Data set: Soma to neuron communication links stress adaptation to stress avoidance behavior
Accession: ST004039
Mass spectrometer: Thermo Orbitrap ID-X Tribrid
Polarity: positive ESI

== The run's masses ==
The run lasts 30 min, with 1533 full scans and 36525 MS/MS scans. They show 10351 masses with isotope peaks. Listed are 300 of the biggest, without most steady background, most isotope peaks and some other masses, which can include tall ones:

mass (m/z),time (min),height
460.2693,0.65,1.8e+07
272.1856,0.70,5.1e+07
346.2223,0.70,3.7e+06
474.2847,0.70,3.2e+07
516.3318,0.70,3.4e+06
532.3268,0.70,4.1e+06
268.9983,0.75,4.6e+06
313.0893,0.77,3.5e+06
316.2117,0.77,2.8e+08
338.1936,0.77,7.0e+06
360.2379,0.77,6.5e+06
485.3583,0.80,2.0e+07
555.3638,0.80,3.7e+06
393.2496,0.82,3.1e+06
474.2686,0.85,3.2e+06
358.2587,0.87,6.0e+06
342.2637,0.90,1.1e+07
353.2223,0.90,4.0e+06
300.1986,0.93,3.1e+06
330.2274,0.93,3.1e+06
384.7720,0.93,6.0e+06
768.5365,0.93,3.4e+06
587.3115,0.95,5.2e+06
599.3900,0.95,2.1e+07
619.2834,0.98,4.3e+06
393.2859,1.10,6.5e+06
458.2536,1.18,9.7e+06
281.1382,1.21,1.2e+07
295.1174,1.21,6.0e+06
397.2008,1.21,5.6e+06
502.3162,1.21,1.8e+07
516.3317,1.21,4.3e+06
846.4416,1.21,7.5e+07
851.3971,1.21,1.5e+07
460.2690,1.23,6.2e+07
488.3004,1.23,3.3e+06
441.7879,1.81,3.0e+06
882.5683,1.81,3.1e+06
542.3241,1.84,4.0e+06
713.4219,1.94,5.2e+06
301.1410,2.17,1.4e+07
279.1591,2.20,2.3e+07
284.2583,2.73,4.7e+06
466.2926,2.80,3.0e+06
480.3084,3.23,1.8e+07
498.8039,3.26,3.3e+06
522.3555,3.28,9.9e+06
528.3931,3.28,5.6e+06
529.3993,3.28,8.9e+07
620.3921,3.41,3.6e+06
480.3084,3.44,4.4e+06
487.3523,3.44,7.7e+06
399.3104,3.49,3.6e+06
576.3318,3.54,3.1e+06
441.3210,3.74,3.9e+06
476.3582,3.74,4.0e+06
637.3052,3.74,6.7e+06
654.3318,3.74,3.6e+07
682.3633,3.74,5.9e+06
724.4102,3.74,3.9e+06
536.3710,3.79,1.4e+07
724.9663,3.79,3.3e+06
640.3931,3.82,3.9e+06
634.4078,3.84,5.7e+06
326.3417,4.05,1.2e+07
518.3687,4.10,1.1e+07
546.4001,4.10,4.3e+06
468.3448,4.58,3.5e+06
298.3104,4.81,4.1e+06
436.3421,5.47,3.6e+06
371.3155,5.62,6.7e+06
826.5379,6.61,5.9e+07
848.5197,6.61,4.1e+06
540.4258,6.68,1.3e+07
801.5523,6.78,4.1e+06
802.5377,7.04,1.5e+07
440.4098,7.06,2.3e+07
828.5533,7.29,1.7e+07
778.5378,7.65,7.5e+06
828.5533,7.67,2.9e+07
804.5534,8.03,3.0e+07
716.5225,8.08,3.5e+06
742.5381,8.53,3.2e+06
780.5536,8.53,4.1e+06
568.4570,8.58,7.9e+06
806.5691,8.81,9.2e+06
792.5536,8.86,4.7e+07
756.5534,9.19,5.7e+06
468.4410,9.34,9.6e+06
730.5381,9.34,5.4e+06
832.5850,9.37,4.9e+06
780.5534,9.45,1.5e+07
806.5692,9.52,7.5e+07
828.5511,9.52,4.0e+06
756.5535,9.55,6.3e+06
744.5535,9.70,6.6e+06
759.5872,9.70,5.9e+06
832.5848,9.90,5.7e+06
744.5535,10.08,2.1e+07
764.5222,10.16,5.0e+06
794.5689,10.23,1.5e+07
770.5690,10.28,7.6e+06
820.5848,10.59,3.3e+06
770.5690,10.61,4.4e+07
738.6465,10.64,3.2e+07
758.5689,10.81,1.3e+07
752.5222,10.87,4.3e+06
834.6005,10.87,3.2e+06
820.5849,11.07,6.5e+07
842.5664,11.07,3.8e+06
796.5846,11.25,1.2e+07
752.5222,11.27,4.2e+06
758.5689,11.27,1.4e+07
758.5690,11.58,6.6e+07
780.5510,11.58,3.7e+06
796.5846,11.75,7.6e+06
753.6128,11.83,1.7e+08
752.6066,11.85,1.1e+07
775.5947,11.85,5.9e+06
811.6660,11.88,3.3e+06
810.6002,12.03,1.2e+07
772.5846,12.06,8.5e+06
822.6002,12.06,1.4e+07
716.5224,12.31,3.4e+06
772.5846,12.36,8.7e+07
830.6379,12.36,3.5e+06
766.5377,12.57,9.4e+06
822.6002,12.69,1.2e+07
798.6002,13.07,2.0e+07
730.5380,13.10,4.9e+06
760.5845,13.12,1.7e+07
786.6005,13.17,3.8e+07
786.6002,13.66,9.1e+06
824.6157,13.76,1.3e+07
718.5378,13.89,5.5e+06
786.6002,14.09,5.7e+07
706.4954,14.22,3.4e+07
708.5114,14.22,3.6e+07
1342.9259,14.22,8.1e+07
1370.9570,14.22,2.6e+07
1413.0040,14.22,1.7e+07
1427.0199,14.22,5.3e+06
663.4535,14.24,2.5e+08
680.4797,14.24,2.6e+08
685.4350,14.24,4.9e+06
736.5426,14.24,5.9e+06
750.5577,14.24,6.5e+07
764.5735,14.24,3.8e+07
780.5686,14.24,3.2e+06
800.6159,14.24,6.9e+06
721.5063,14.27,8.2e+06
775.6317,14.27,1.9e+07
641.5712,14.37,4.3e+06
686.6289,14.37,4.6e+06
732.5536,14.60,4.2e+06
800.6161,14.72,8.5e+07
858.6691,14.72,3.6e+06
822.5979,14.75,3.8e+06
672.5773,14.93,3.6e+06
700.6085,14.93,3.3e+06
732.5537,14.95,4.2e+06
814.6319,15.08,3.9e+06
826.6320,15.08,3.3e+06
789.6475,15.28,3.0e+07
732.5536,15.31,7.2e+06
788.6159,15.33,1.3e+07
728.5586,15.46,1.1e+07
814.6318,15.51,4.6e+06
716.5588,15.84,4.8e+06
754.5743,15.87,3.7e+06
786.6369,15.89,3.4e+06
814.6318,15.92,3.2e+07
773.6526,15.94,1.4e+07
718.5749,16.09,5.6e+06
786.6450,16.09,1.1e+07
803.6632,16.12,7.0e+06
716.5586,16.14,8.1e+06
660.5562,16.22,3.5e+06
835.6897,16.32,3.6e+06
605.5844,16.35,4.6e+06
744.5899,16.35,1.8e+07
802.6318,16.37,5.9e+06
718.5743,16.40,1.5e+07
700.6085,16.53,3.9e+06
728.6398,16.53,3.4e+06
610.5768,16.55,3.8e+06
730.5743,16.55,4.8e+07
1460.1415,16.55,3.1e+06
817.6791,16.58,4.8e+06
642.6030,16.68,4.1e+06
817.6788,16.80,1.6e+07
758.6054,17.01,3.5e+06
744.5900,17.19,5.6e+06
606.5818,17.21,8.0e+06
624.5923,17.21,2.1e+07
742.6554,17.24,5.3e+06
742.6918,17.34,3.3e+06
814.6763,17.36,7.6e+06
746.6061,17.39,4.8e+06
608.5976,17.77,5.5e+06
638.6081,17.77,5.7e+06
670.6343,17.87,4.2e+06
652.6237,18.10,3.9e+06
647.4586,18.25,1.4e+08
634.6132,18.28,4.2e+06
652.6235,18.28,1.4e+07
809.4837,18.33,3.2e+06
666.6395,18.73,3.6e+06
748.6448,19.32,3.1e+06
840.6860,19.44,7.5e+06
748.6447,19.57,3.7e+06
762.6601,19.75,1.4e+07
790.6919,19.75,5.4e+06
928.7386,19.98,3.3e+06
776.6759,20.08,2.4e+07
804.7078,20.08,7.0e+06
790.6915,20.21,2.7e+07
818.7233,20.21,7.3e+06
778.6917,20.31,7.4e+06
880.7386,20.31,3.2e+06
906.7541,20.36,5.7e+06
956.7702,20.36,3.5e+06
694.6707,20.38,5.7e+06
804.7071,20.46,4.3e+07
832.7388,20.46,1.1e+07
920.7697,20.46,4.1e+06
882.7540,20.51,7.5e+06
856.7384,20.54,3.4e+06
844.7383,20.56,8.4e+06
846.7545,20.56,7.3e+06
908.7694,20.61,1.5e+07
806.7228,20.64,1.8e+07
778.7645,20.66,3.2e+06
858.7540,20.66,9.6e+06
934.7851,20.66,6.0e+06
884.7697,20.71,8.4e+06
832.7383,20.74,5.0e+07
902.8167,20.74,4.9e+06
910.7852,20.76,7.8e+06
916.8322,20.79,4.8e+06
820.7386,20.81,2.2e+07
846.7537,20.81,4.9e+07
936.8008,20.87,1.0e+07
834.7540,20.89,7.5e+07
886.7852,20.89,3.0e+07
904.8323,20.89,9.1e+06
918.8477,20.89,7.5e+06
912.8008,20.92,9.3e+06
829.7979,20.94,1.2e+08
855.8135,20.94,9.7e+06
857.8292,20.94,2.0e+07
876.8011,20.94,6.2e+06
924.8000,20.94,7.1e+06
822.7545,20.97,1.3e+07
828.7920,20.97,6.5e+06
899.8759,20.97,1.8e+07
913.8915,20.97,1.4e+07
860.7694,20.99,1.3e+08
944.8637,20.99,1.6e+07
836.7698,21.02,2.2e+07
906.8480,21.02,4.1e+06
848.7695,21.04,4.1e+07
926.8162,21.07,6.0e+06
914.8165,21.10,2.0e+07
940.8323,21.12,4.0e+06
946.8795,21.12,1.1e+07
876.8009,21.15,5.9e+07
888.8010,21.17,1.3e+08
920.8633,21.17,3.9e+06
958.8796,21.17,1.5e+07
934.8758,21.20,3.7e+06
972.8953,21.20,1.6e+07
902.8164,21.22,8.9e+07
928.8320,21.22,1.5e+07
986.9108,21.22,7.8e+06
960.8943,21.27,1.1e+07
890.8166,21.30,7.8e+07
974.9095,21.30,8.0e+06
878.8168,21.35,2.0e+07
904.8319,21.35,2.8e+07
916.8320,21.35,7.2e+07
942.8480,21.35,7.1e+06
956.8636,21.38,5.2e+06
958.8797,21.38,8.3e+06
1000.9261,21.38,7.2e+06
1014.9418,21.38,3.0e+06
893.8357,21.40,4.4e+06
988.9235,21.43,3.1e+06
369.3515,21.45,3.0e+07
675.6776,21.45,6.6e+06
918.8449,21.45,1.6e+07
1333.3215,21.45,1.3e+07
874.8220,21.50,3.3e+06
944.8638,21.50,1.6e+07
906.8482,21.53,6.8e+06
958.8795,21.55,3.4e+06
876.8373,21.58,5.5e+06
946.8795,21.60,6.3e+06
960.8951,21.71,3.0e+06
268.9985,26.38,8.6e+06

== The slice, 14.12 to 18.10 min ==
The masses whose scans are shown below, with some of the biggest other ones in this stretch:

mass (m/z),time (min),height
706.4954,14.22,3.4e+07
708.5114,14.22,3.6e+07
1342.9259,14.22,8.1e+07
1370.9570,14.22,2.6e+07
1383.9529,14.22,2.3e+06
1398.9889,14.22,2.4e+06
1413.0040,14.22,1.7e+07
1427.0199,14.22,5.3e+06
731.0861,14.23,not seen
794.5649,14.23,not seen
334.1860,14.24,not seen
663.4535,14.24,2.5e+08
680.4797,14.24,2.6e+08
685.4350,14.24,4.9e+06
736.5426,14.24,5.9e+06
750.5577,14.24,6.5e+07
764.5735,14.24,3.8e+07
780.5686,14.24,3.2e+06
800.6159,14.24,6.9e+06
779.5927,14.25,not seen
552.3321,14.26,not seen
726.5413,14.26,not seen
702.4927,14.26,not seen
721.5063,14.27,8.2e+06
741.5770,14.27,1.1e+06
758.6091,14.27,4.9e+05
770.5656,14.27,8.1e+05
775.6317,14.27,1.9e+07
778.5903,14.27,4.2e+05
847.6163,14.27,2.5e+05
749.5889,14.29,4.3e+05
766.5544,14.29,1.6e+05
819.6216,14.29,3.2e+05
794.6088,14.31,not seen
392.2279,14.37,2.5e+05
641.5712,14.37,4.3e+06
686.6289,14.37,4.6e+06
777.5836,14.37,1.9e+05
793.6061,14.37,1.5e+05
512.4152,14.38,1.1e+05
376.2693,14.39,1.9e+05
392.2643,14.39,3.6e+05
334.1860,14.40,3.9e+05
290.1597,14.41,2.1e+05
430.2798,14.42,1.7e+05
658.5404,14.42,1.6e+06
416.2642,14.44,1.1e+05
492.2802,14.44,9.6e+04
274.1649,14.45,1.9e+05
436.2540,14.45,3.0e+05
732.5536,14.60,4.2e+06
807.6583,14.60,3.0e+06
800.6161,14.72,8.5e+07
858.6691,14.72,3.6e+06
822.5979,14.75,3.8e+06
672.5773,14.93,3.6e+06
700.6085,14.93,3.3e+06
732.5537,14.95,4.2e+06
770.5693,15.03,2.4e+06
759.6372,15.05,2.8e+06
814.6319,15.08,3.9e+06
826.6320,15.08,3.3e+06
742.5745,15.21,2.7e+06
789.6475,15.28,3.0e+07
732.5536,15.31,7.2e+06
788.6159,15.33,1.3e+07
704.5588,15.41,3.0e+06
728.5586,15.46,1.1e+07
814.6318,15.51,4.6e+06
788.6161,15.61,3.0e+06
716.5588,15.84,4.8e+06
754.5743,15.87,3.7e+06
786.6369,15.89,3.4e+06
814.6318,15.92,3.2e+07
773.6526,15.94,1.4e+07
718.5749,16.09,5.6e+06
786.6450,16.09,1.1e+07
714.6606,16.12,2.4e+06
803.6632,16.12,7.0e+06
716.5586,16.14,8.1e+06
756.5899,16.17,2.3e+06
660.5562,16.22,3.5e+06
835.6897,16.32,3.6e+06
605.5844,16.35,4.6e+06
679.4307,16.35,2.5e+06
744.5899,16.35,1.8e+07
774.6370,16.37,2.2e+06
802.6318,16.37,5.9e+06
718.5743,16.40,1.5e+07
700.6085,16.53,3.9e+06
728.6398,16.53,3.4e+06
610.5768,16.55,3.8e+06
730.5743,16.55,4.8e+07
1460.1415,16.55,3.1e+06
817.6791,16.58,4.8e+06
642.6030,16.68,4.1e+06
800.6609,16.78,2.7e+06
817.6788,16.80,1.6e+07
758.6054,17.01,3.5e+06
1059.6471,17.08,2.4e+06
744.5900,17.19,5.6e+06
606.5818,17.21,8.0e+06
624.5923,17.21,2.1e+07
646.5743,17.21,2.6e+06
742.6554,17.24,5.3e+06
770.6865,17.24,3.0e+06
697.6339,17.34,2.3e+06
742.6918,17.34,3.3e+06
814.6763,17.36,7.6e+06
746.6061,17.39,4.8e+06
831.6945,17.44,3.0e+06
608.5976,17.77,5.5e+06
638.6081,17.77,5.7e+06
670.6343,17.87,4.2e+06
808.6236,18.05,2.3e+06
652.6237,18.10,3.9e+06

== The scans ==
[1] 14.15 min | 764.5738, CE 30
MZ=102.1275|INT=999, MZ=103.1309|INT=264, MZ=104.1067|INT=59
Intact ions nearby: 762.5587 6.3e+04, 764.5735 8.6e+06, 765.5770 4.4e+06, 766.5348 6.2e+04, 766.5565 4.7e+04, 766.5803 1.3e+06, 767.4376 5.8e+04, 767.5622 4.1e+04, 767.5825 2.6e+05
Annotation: Low-mass fragments fit 104.1067 C5H14NO+, 102.1275 C6H16N+. No confident formula. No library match.

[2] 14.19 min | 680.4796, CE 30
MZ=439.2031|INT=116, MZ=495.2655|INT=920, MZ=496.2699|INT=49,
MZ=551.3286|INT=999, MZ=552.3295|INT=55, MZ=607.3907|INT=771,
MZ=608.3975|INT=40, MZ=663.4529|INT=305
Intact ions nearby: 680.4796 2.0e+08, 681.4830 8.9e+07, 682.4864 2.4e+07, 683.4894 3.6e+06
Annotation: [M+NH4]+ of C42H63O4P, probably Tris(2,4-di-tert-butylphenyl)phosphate, CC(C)(C)c1ccc(OP(=O)(Oc2ccc(C(C)(C)C)cc2C(C)(C)C)Oc2ccc(C(C)(C)C)cc2C(C)(C)C)c(C(C)(C)C)c1. Class: Organic phosphoric acids and derivatives.
Peak formulas, by exact mass: m/z 663.4529 C42H64O4P+ loss of NH3 | m/z 607.3907 C38H56O4P+ loss of C4H11N | m/z 551.3286 C34H48O4P+ loss of C8H19N | m/z 495.2655 C30H40O4P+ loss of C12H27N | m/z 439.2031 C26H32O4P+
Candidates for C42H63O4P [M+NH4]+, with the chance of each: Tris(2,4-di-tert-butylphenyl)phosphate, CC(C)(C)c1ccc(OP(=O)(Oc2ccc(C(C)(C)C)cc2C(C)(C)C)Oc2ccc(C(C)(C)C)cc2C(C)(C)C)c(C(C)(C)C)c1 70% | tris(3,5-ditert-butylphenyl) phosphate, CC(C)(C)c1cc(OP(=O)(Oc2cc(C(C)(C)C)cc(C(C)(C)C)c2)Oc2cc(C(C)(C)C)cc(C(C)(C)C)c2)cc(C(C)(C)C)c1 4% | not listed 26%

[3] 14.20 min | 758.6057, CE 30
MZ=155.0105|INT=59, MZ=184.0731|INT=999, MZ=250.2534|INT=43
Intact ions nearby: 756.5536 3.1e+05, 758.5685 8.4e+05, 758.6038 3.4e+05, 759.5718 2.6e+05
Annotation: Ion C43H85NO7P+, likely [M+H]+ of C43H84NO7P; structure open. Class: Glycerophospholipids. The spectrum may be mixed.
Peak formulas, by exact mass: m/z 250.2534 C17H32N+ | m/z 184.0731 C5H15NO4P+ | m/z 155.0105 C3H8O5P+

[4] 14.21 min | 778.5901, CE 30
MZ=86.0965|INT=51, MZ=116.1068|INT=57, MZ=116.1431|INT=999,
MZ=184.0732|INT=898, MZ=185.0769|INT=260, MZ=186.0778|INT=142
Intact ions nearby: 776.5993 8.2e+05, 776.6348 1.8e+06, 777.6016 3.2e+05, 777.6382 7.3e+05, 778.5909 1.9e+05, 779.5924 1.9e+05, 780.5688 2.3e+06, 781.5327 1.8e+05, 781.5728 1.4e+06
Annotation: Low-mass fragments fit 116.1431 C7H18N+, 116.1068 C6H14NO+, 86.0965 C5H12N+. No confident formula. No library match.

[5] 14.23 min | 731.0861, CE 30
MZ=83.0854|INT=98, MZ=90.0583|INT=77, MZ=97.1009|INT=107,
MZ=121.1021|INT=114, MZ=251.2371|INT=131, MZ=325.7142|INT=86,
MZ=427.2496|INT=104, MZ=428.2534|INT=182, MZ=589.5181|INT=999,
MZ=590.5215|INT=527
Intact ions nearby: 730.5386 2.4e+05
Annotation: Low-mass fragments fit 97.1009 C7H13+, 83.0854 C6H11+. No confident formula. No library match.

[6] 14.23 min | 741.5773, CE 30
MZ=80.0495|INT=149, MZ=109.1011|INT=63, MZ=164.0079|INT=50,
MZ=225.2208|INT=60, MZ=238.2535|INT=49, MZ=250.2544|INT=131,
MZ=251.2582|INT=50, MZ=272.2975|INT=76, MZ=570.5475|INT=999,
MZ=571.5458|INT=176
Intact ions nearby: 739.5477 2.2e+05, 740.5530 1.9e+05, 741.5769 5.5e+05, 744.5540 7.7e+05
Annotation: Low-mass fragments fit 109.1011 C8H13+, 80.0495 C5H6N+. No confident formula. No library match.

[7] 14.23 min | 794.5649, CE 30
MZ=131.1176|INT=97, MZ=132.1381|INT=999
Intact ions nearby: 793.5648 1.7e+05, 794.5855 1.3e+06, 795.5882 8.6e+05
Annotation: Tentatively PE-NMe2(18:0/18:2(9Z,12Z)), CCCCCC=CCC=CCCCCCCCC(=O)OC(COC(=O)CCCCCCCCCCCCCCCCC)COP(=O)(O)OCCN(C)C or a related isomer (C43H82NO8P, [M+Na]+). This ion alone may not settle the call.
Peak formulas, by exact mass: m/z 132.1381 C7H18NO+

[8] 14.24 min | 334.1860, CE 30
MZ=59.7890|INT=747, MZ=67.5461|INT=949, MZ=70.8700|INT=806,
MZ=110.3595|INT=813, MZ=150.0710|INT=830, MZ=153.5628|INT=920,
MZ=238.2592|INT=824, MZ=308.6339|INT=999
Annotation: Tentative composition C15H28NO7+. This scan alone may not settle the call. Some main peaks are unassigned, so the spectrum may be mixed.

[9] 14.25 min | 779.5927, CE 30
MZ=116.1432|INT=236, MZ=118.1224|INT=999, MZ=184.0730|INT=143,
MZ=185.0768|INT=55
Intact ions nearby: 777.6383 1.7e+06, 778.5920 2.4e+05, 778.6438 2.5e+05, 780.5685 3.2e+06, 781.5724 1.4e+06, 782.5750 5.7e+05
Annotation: Low-mass fragments fit 118.1224 C6H16NO+, 116.1432 C7H18N+. No confident formula. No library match.

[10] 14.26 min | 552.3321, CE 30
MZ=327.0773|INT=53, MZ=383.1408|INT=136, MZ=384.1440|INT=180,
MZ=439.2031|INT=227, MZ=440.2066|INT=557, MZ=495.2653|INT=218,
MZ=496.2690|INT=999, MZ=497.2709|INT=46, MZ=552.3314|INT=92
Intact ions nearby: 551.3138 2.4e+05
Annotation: Precursor loses C4H8 to 496.2690. Tentative formulas, best first: C33H46NO6+ 0.62. If C33H46NO6+: fragments: 496.2690 C29H38NO6+, 440.2066 C25H30NO6+, 384.1440 C21H22NO6+. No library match.

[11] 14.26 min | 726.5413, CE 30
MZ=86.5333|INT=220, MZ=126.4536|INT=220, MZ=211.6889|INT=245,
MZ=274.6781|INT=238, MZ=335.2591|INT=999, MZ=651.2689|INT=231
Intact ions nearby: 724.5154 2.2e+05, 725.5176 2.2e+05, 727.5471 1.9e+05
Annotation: Tentative composition C41H77NO7P+. This scan alone may not settle the call. Some main peaks are unassigned, so the spectrum may be mixed.

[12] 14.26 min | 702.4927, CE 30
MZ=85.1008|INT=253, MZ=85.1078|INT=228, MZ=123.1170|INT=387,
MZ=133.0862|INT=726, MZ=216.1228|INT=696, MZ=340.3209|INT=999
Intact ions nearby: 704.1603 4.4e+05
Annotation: Low-mass fragments fit 133.0862 C6H13O3+, 123.1170 C9H15+, 85.1008 C6H13+. Tentative formulas, best first: C41H68NO8+ 0.35. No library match.

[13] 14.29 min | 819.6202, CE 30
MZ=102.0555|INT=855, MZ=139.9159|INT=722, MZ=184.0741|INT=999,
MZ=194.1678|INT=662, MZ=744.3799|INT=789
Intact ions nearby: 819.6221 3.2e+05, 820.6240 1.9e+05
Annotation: Tentative composition C44H88N2O9P+. This ion alone may not settle the call.

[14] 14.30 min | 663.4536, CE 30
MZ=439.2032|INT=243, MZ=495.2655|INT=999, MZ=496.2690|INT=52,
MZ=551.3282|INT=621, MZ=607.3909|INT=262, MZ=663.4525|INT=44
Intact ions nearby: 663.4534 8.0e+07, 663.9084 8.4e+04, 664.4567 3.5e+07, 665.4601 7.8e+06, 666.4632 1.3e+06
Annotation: Appears at about the same time as scan 2, and the two masses fit one molecule, C42H63O4P, as [M+NH4]+ there and [M+H]+ here. [M+H]+ of Tris(2,4-di-tert-butylphenyl)phosphate (C42H63O4P); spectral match. CC(C)(C)c1ccc(OP(=O)(Oc2ccc(C(C)(C)C)cc2C(C)(C)C)Oc2ccc(C(C)(C)C)cc2C(C)(C)C)c(C(C)(C)C)c1. Belongs to Organic phosphoric acids and derivatives.
Peak formulas, by exact mass: m/z 663.4525 C42H64O4P+ precursor | m/z 607.3909 C38H56O4P+ loss of C4H8 | m/z 551.3282 C34H48O4P+ loss of C8H16 | m/z 495.2655 C30H40O4P+ loss of C12H24 | m/z 439.2032 C26H32O4P+

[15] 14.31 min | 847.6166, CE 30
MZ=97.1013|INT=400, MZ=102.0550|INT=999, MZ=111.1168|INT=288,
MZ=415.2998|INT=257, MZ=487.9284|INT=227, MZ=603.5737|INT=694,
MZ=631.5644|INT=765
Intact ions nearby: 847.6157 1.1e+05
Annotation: Low-mass fragments fit 111.1168 C8H15+, 102.0550 C4H8NO2+, 97.1013 C7H13+. No confident formula. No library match.

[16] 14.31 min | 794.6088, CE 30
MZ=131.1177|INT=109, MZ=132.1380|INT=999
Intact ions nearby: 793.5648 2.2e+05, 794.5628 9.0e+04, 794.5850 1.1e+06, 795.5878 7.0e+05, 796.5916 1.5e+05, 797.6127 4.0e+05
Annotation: Low-mass fragments fit 132.1380 C7H18NO+, 131.1177 C6H15N2O+. No confident formula. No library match.

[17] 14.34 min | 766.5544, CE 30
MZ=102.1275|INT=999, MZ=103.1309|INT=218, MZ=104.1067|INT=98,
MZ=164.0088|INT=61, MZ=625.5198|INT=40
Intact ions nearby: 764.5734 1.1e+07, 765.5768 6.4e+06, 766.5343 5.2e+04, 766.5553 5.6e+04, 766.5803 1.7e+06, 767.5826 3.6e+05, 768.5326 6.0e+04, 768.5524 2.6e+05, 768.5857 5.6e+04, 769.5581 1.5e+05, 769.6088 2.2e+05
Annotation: Low-mass fragments fit 104.1067 C5H14NO+, 102.1275 C6H16N+. No confident formula. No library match. The spectrum may be mixed.

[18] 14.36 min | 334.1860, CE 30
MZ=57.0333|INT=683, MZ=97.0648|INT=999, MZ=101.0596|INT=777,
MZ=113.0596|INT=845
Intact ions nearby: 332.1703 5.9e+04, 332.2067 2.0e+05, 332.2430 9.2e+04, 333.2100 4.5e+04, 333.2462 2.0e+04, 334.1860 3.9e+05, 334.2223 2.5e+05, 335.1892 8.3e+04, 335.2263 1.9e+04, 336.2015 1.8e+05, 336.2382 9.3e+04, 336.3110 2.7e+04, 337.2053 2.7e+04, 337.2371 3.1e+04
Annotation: Tentative composition C15H28NO7+.
Peak formulas, by exact mass: m/z 113.0596 C6H9O2+ | m/z 101.0596 C5H9O2+ | m/z 97.0648 C6H9O+ | m/z 57.0333 C3H5O+

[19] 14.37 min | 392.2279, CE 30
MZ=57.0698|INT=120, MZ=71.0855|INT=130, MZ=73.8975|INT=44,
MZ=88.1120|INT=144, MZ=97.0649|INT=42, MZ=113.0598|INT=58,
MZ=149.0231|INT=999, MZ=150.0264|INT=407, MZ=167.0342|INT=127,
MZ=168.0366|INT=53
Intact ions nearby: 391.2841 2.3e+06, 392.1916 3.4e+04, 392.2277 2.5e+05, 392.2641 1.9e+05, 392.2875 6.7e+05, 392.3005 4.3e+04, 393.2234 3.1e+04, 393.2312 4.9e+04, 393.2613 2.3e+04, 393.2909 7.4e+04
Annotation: Tentative composition C18H34NO8+. This spectrum alone may not be enough to confirm it. The spectrum may be mixed.
Peak formulas, by exact mass: m/z 167.0342 C8H7O4+ | m/z 149.0231 C8H5O3+ | m/z 113.0598 C6H9O2+ | m/z 97.0649 C6H9O+ | m/z 71.0855 C5H11+ | m/z 57.0698 C4H9+

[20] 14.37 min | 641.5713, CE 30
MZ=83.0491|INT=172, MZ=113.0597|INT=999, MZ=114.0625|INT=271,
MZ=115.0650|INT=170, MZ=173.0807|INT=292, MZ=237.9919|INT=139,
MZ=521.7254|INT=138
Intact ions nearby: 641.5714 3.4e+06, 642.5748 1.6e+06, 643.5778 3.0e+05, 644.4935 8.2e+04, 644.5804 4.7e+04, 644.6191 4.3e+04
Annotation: Tentative formulas, best first: C39H77O6+ 0.65. The first would be C39H76O6 as [M+H]+. If C39H77O6+: fragments: 173.0807 C8H13O4+, 113.0597 C6H9O2+, 83.0491 C5H7O+. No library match.

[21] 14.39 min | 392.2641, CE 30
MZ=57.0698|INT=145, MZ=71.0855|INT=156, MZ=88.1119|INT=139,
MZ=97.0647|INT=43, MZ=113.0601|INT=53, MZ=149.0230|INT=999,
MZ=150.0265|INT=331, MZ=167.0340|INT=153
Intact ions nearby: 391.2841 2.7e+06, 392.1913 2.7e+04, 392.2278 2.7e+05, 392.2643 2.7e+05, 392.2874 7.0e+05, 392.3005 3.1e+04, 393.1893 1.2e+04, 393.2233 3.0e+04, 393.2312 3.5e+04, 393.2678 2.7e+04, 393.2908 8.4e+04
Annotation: Tentative composition C19H38NO7+. This ion alone may not settle the call. The spectrum may be mixed.
Peak formulas, by exact mass: m/z 167.0340 C8H7O4+ | m/z 149.0230 C8H5O3+ | m/z 113.0601 C6H9O2+ | m/z 97.0647 C6H9O+ | m/z 88.1119 C5H14N+ | m/z 71.0855 C5H11+ | m/z 57.0698 C4H9+

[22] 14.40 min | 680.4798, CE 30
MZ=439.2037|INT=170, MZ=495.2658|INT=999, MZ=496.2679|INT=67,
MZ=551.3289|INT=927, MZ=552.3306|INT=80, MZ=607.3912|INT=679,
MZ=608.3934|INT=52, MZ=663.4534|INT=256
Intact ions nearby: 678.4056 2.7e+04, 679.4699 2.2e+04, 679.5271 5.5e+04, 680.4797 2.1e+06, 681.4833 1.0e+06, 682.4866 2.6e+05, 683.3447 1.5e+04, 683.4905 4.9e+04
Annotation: [M+NH4]+ of C42H63O4P; best candidate, uncertain: Tris(2,4-di-tert-butylphenyl)phosphate, CC(C)(C)c1ccc(OP(=O)(Oc2ccc(C(C)(C)C)cc2C(C)(C)C)Oc2ccc(C(C)(C)C)cc2C(C)(C)C)c(C(C)(C)C)c1. Class: Organic phosphoric acids and derivatives.
Peak formulas, by exact mass: m/z 663.4534 C42H64O4P+ loss of NH3 | m/z 607.3912 C38H56O4P+ loss of C4H11N | m/z 551.3289 C34H48O4P+ loss of C8H19N | m/z 495.2658 C30H40O4P+ loss of C12H27N | m/z 439.2037 C26H32O4P+
Candidates for C42H63O4P [M+NH4]+, with the chance of each: Tris(2,4-di-tert-butylphenyl)phosphate, CC(C)(C)c1ccc(OP(=O)(Oc2ccc(C(C)(C)C)cc2C(C)(C)C)Oc2ccc(C(C)(C)C)cc2C(C)(C)C)c(C(C)(C)C)c1 70% | tris(3,5-ditert-butylphenyl) phosphate, CC(C)(C)c1cc(OP(=O)(Oc2cc(C(C)(C)C)cc(C(C)(C)C)c2)Oc2cc(C(C)(C)C)cc(C(C)(C)C)c2)cc(C(C)(C)C)c1 4% | not listed 26%

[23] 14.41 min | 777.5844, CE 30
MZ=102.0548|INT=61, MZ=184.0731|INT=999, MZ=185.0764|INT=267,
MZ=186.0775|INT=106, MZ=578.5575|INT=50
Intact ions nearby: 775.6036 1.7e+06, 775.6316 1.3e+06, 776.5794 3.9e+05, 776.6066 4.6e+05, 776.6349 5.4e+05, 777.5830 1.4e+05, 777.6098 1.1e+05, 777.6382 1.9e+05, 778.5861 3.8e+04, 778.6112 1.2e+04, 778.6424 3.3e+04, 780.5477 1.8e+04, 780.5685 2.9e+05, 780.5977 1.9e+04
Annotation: A weak lead: PC 34:1;O, C42H82NO9P, [M+H]+. What was isolated is the M+1 isotope of that ion. The spectrum may be mixed.

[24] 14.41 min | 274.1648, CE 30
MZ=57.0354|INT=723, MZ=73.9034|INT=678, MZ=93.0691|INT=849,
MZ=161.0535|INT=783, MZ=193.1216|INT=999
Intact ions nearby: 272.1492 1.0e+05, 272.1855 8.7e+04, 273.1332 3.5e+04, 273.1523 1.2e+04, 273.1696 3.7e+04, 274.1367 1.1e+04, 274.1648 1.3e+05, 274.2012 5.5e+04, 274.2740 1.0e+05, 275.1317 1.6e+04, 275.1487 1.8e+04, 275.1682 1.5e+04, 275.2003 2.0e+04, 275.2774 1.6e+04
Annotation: Tentative composition C13H24NO5+. The spectrum may be mixed.

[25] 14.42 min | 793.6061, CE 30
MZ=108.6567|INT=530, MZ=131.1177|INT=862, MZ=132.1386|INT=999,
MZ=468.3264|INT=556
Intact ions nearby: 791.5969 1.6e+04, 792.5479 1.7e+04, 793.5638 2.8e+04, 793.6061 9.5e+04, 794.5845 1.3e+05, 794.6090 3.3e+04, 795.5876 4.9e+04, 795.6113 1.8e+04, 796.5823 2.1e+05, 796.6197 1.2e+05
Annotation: The ion is C42H86N2O9P+. This ion alone may not settle the call.
Peak formulas, by exact mass: m/z 132.1386 C7H18NO+ | m/z 131.1177 C6H15N2O+

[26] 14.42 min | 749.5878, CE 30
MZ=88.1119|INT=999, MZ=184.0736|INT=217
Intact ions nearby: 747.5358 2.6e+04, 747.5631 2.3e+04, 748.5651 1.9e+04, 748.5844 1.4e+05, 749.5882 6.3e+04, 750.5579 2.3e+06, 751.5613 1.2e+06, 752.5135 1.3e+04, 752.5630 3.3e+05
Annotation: A weak lead: PC 33:0, C41H82NO8P, [M+H]+. What was isolated is the M+1 isotope of that ion.

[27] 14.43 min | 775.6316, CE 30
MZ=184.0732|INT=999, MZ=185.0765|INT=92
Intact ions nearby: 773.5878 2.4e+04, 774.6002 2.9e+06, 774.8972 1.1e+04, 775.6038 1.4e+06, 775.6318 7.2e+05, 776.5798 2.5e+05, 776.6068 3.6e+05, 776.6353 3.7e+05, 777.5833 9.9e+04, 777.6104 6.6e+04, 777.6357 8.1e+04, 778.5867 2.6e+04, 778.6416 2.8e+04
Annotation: Likely the lipid SM 38:1;O3 (C43H88N2O7P, [M]+). The spectrum may be mixed.
Peak formulas, by exact mass: m/z 184.0732 C5H15NO4P+

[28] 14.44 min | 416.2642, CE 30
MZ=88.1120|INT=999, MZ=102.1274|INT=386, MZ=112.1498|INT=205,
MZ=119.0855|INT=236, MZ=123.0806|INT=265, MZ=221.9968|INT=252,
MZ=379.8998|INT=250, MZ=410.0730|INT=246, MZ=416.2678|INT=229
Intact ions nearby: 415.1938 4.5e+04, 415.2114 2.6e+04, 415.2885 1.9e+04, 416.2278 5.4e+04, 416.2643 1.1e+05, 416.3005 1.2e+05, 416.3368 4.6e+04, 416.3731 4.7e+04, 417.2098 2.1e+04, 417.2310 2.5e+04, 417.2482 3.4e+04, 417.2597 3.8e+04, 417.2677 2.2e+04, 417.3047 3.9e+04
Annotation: Low-mass fragments fit 123.0806 C8H11O+, 119.0855 C9H11+, 102.1274 C6H16N+, 88.1120 C5H14N+. No confident formula. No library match. The spectrum may be mixed.

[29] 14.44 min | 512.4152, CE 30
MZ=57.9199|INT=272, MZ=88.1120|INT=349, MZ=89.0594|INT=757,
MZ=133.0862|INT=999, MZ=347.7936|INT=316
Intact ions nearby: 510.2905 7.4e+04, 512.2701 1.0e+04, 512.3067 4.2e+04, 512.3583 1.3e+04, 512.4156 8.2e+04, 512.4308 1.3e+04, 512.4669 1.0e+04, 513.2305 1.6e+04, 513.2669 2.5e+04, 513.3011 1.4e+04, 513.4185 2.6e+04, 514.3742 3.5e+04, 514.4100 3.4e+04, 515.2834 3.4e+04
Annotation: Tentative composition C26H58NO8+. Class: Organooxygen compounds. The spectrum may be mixed.
Peak formulas, by exact mass: m/z 133.0862 C6H13O3+ | m/z 89.0594 C4H9O2+

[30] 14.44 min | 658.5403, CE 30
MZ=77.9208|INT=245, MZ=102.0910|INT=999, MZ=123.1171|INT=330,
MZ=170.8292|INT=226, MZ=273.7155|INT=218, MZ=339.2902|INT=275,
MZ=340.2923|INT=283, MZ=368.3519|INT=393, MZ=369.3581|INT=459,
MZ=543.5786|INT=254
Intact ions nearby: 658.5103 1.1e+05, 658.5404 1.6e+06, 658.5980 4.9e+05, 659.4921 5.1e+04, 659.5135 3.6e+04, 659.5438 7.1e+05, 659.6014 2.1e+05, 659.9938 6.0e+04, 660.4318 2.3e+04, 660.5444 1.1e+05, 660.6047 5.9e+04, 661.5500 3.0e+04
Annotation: The ion is C41H72NO5+. This scan alone may not settle the call.

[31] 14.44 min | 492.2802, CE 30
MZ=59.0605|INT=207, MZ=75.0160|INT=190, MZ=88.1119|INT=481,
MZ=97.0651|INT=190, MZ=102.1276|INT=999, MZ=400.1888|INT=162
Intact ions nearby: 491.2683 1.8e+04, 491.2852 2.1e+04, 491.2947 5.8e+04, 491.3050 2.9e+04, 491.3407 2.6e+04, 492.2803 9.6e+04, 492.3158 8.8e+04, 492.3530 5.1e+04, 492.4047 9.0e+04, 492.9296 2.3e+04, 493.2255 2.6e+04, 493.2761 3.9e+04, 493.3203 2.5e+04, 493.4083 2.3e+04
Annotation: Low-mass fragments fit 102.1276 C6H16N+, 88.1119 C5H14N+, 59.0605 C2H7N2+. No confident formula. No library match. The spectrum may be mixed.

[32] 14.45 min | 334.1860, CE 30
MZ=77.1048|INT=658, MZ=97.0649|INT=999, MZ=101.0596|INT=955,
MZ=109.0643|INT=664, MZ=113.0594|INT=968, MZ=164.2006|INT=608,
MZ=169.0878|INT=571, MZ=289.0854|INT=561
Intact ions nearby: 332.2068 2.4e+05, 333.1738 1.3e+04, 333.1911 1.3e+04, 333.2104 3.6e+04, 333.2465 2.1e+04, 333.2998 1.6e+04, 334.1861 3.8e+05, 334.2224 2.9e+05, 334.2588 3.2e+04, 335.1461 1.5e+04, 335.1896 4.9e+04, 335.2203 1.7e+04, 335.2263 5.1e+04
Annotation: The ion is C15H28NO7+. This scan alone may not settle the call.
Peak formulas, by exact mass: m/z 169.0878 C12H11N+• | m/z 113.0594 C6H9O2+ | m/z 109.0643 C7H9O+ | m/z 101.0596 C5H9O2+ | m/z 97.0649 C6H9O+

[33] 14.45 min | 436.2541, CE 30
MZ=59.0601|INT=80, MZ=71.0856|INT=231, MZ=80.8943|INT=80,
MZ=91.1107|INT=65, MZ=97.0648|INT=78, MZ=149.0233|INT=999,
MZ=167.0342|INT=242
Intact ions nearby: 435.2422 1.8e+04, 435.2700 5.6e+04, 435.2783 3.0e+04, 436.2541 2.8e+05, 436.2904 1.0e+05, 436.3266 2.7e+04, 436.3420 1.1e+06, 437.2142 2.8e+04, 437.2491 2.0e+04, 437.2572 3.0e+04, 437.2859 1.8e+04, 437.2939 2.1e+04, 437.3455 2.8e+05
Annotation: Low-mass fragments fit 97.0648 C6H9O+, 71.0856 C5H11+, 59.0601 C2H7N2+. No confident formula. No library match. The spectrum may be mixed.

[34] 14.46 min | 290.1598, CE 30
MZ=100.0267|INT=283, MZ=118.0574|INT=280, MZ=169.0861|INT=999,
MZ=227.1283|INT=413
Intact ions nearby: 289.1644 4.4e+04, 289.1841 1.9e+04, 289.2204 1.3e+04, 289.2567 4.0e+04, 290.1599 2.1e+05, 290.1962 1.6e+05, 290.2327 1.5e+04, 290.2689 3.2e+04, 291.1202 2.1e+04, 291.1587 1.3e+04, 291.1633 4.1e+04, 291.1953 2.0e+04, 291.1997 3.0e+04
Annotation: Tentative composition C13H24NO6+. The spectrum may be mixed.
Peak formulas, by exact mass: m/z 227.1283 C12H19O4+ loss of CH5NO2 | m/z 169.0861 C9H13O3+ loss of C4H11NO3
Candidates for C13H23NO6 [M+H]+, with the chance of each: diethyl 2-[(2S)-4-methyl-1-nitropentan-2-yl]propanedioate, CCOC(=O)C(C(=O)OCC)C(CC(C)C)C[N+](=O)[O-] 26% | not listed 74%

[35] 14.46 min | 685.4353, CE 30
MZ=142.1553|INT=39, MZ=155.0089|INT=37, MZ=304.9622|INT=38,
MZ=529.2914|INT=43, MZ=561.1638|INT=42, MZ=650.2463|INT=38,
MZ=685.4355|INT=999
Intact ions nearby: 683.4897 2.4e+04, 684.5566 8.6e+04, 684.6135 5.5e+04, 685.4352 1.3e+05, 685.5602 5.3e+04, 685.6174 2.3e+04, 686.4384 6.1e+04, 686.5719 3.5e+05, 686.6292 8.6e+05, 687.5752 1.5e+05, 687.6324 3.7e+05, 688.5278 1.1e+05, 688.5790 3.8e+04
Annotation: This mass peaks at the same time as that of scan 2, and the two masses fit one molecule, C42H63O4P, as [M+NH4]+ there and [M+Na]+ here. That would make the ion C42H63NaO4P+.

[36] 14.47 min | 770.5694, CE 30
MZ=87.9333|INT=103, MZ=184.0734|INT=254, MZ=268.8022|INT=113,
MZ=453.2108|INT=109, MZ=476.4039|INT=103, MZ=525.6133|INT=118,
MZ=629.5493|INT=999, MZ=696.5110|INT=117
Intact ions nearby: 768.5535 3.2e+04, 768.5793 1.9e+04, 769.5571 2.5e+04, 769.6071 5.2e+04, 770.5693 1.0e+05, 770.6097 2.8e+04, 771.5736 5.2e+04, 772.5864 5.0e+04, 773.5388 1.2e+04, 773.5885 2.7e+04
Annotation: Tentative composition C43H81NO8P+. Class: Glycerophospholipids.
Peak formulas, by exact mass: m/z 629.5493 C41H73O4+ loss of C2H8NO4P | m/z 184.0734 C5H15NO4P+

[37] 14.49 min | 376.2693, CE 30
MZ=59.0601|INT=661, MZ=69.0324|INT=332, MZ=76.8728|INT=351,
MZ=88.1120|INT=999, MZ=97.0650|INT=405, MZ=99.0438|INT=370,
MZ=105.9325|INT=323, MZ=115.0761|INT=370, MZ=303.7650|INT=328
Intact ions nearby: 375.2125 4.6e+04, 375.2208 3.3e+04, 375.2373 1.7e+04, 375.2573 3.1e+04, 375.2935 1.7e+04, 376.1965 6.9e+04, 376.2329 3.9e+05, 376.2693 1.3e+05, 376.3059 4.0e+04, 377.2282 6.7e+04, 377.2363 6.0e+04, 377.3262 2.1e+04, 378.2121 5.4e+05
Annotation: Tentative composition C19H38NO6+. This scan alone may not settle the call. The spectrum may be mixed.
Peak formulas, by exact mass: m/z 115.0761 C6H11O2+ | m/z 99.0438 C5H7O2+ | m/z 97.0650 C6H9O+ | m/z 88.1120 C5H14N+ | m/z 69.0324 C4H5O+

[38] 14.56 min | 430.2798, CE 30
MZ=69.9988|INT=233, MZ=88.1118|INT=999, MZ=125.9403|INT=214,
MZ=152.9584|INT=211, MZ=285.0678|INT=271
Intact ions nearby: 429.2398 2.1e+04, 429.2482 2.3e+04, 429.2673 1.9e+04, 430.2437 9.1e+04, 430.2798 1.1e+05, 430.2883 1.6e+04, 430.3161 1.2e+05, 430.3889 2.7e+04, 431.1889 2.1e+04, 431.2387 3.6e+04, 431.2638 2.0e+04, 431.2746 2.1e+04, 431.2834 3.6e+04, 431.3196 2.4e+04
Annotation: Low-mass fragments fit 88.1118 C5H14N+. Tentative formulas, best first: C22H40NO7+ 0.12. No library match. The spectrum may be mixed.

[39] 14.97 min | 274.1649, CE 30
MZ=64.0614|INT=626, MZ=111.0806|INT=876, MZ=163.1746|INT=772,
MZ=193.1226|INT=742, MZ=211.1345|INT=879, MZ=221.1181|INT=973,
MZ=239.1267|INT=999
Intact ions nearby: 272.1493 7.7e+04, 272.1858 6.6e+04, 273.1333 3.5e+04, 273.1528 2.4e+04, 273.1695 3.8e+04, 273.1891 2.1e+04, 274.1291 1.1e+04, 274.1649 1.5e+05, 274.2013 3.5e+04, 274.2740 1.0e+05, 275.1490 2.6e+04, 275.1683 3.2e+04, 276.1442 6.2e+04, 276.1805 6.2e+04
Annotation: Tentative composition C13H24NO5+. This scan alone may not settle the call.

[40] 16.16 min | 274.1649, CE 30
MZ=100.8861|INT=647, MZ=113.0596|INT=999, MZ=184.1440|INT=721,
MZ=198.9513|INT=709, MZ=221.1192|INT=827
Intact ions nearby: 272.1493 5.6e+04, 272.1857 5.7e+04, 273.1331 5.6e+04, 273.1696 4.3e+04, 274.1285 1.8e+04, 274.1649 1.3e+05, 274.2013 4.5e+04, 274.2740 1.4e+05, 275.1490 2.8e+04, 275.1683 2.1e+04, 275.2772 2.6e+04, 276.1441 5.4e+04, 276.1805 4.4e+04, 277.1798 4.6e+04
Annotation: Tentative composition C13H24NO5+. This scan alone may not settle the call. The spectrum may be mixed.

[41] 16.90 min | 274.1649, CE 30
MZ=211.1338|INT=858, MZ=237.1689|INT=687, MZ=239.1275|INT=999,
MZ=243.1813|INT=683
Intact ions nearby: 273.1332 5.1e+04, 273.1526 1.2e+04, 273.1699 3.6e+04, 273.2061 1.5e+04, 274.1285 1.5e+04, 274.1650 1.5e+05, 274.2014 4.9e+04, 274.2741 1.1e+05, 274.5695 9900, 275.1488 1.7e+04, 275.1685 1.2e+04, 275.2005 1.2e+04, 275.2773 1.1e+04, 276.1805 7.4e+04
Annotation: The ion is C13H24NO5+. This scan alone may not settle the call. The spectrum may be mixed.

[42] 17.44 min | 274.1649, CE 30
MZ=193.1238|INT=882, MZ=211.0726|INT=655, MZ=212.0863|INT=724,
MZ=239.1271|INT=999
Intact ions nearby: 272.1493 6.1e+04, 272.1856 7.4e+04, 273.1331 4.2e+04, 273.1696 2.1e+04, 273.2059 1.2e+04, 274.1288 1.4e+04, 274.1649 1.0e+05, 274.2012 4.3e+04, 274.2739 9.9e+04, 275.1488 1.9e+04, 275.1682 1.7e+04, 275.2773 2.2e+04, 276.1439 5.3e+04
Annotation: Tentative composition C13H24NO5+. The spectrum may be mixed.

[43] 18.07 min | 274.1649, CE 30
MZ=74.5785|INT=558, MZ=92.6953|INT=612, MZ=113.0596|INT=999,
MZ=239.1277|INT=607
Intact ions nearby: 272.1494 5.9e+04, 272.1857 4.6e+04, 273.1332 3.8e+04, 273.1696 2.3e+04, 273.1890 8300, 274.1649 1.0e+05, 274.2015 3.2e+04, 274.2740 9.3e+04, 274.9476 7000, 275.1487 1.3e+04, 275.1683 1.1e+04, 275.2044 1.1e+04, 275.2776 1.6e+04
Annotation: Ion C13H24NO5+, likely [M+NH4]+ of C13H20O5; structure open. This scan alone may not settle the call. The spectrum may be mixed.
Peak formulas, by exact mass: m/z 239.1277 C13H19O4+ loss of H2O + NH3 | m/z 113.0596 C6H9O2+ loss of C7H15NO3

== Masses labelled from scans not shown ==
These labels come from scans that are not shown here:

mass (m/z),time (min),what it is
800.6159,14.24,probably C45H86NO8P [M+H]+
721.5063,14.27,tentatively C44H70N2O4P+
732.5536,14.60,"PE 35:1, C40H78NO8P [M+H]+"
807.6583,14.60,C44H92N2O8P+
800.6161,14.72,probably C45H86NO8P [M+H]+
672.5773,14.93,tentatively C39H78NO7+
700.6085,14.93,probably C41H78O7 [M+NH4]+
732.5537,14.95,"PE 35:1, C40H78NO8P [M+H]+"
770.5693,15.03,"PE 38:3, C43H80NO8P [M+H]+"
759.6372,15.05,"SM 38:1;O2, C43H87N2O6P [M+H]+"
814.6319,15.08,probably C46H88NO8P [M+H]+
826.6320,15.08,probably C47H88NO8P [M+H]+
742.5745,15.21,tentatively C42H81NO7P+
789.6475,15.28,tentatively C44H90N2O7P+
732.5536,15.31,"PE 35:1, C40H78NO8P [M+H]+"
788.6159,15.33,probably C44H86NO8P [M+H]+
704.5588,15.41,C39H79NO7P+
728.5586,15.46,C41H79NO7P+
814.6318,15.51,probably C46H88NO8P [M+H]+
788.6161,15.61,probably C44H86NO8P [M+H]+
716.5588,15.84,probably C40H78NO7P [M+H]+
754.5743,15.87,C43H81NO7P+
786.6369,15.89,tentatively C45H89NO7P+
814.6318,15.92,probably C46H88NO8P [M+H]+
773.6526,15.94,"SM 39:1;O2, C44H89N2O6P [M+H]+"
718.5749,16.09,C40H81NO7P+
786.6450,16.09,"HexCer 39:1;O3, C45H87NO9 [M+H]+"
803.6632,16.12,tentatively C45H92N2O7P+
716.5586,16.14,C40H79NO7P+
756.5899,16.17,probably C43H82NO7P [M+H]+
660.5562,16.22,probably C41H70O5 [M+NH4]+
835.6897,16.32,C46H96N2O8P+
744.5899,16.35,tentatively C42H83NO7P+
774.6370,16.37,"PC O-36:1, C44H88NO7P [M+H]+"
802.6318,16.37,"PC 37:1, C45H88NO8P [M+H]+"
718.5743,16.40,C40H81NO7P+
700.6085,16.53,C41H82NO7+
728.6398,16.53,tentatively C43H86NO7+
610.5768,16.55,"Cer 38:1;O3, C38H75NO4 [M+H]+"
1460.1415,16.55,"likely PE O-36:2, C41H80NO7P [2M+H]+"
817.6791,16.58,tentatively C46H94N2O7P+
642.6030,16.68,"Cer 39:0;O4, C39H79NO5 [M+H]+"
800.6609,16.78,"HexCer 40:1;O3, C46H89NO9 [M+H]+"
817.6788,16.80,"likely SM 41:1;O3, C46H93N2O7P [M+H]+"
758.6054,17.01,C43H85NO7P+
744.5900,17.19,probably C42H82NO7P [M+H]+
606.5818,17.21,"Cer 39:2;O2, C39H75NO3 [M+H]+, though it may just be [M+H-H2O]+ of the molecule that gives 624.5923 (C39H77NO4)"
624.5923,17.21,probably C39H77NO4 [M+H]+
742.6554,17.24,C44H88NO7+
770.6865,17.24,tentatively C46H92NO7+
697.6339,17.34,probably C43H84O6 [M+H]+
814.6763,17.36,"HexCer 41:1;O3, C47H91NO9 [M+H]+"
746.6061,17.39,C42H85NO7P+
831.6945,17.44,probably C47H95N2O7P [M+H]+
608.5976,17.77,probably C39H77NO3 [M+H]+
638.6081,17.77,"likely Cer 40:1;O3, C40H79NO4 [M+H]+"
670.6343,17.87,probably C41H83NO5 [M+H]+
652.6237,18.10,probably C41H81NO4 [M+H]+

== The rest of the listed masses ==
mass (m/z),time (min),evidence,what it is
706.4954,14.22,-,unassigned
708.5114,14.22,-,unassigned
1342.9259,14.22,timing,"probably [2M+NH4]+ of the molecule that gives 680.4797 (likely Tris(2,4-di-tert-butylphenyl)phosphate), usually a lab contaminant"
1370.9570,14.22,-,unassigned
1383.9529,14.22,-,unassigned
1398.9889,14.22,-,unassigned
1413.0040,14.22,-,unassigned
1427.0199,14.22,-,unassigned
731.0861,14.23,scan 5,unassigned
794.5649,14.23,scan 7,"tentatively PE-NMe2(18:0/18:2(9Z,12Z)) or an isomer, C43H82NO8P [M+Na]+ (not in the survey scan, so doubtful)"
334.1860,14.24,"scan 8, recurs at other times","tentatively C15H28NO7+ (the spectrum may be mixed) (not in the survey scan, so doubtful) (perhaps background, or a peak's tail)"
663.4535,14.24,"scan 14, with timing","probably [M+H]+ of the molecule that gives 680.4797 (likely Tris(2,4-di-tert-butylphenyl)phosphate), usually a lab contaminant"
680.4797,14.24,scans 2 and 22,"likely Tris(2,4-di-tert-butylphenyl)phosphate, C42H63O4P [M+NH4]+, usually a lab contaminant"
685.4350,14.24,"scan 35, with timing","probably [M+Na]+ of the molecule that gives 680.4797 (likely Tris(2,4-di-tert-butylphenyl)phosphate), usually a lab contaminant"
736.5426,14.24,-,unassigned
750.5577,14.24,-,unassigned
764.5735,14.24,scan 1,unassigned
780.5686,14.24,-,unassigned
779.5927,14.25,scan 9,unassigned
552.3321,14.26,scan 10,unassigned
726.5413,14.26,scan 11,"tentatively C41H77NO7P+ (the spectrum may be mixed) (not in the survey scan, so doubtful)"
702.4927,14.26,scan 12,unassigned
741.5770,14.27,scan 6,unassigned
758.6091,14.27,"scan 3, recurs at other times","probably C43H84NO7P [M+H]+ (the spectrum may be mixed) (perhaps background, or a peak's tail)"
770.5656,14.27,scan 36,tentatively C43H81NO8P+
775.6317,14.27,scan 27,"likely SM 38:1;O3, C43H88N2O7P [M]+ (the spectrum may be mixed)"
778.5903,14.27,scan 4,unassigned
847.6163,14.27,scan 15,unassigned
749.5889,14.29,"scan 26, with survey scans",probably an isotope peak of 748.5846
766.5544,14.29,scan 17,unassigned
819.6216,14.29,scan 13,tentatively C44H88N2O9P+
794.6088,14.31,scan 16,unassigned
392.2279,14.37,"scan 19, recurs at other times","tentatively C18H34NO8+ (the spectrum may be mixed) (perhaps background, or a peak's tail)"
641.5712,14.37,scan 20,unassigned
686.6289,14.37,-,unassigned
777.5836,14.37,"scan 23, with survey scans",probably an isotope peak of 776.5795
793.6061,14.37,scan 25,probably C42H86N2O9P+
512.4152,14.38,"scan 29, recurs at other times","tentatively C26H58NO8+ (the spectrum may be mixed) (perhaps background, or a peak's tail)"
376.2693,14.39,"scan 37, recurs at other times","tentatively C19H38NO6+ (the spectrum may be mixed) (perhaps background, or a peak's tail)"
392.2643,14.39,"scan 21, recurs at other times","tentatively C19H38NO7+ (the spectrum may be mixed) (perhaps background, or a peak's tail)"
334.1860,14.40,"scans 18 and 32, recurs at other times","tentatively C15H28NO7+ (perhaps background, or a peak's tail)"
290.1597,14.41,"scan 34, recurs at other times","tentatively C13H24NO6+ (the spectrum may be mixed) (perhaps background, or a peak's tail)"
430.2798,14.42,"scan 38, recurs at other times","unassigned (perhaps background, or a peak's tail)"
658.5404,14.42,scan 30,probably C41H72NO5+
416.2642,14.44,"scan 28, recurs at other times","unassigned (perhaps background, or a peak's tail)"
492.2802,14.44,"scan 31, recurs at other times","unassigned (perhaps background, or a peak's tail)"
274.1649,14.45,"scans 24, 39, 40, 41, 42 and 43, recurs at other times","probably C13H20O5 [M+NH4]+ (the spectrum may be mixed) (perhaps background, or a peak's tail)"
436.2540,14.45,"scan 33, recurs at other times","unassigned (perhaps background, or a peak's tail)"
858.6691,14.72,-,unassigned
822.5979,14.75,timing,probably [M+Na]+ of the molecule that gives 800.6161 (C45H86NO8P)
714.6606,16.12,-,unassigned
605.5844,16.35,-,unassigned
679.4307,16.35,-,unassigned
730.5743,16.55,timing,probably [M+H]+ of the molecule that gives 1460.1415 (likely PE O-36:2)
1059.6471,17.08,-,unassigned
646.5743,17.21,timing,probably [M+Na]+ of the molecule that gives 624.5923 (C39H77NO4)
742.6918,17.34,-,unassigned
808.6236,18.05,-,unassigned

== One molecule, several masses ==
- At 14.24 min, 4 masses probably come from one molecule, likely Tris(2,4-di-tert-butylphenyl)phosphate (C42H63O4P), usually a lab contaminant: 680.4797 [M+NH4]+, 663.4535 [M+H]+, 685.4350 [M+Na]+ and 1342.9259 [2M+NH4]+.
- At 14.72 min, 2 masses probably come from one molecule, C45H86NO8P: 800.6161 [M+H]+ and 822.5979 [M+Na]+.
- At 16.55 min, 2 masses probably come from one molecule, likely PE O-36:2 (C41H80NO7P): 1460.1415 [2M+H]+ and 730.5743 [M+H]+.
- At 17.21 min, 2 masses probably come from one molecule, C39H77NO4: 624.5923 [M+H]+ and 646.5743 [M+Na]+.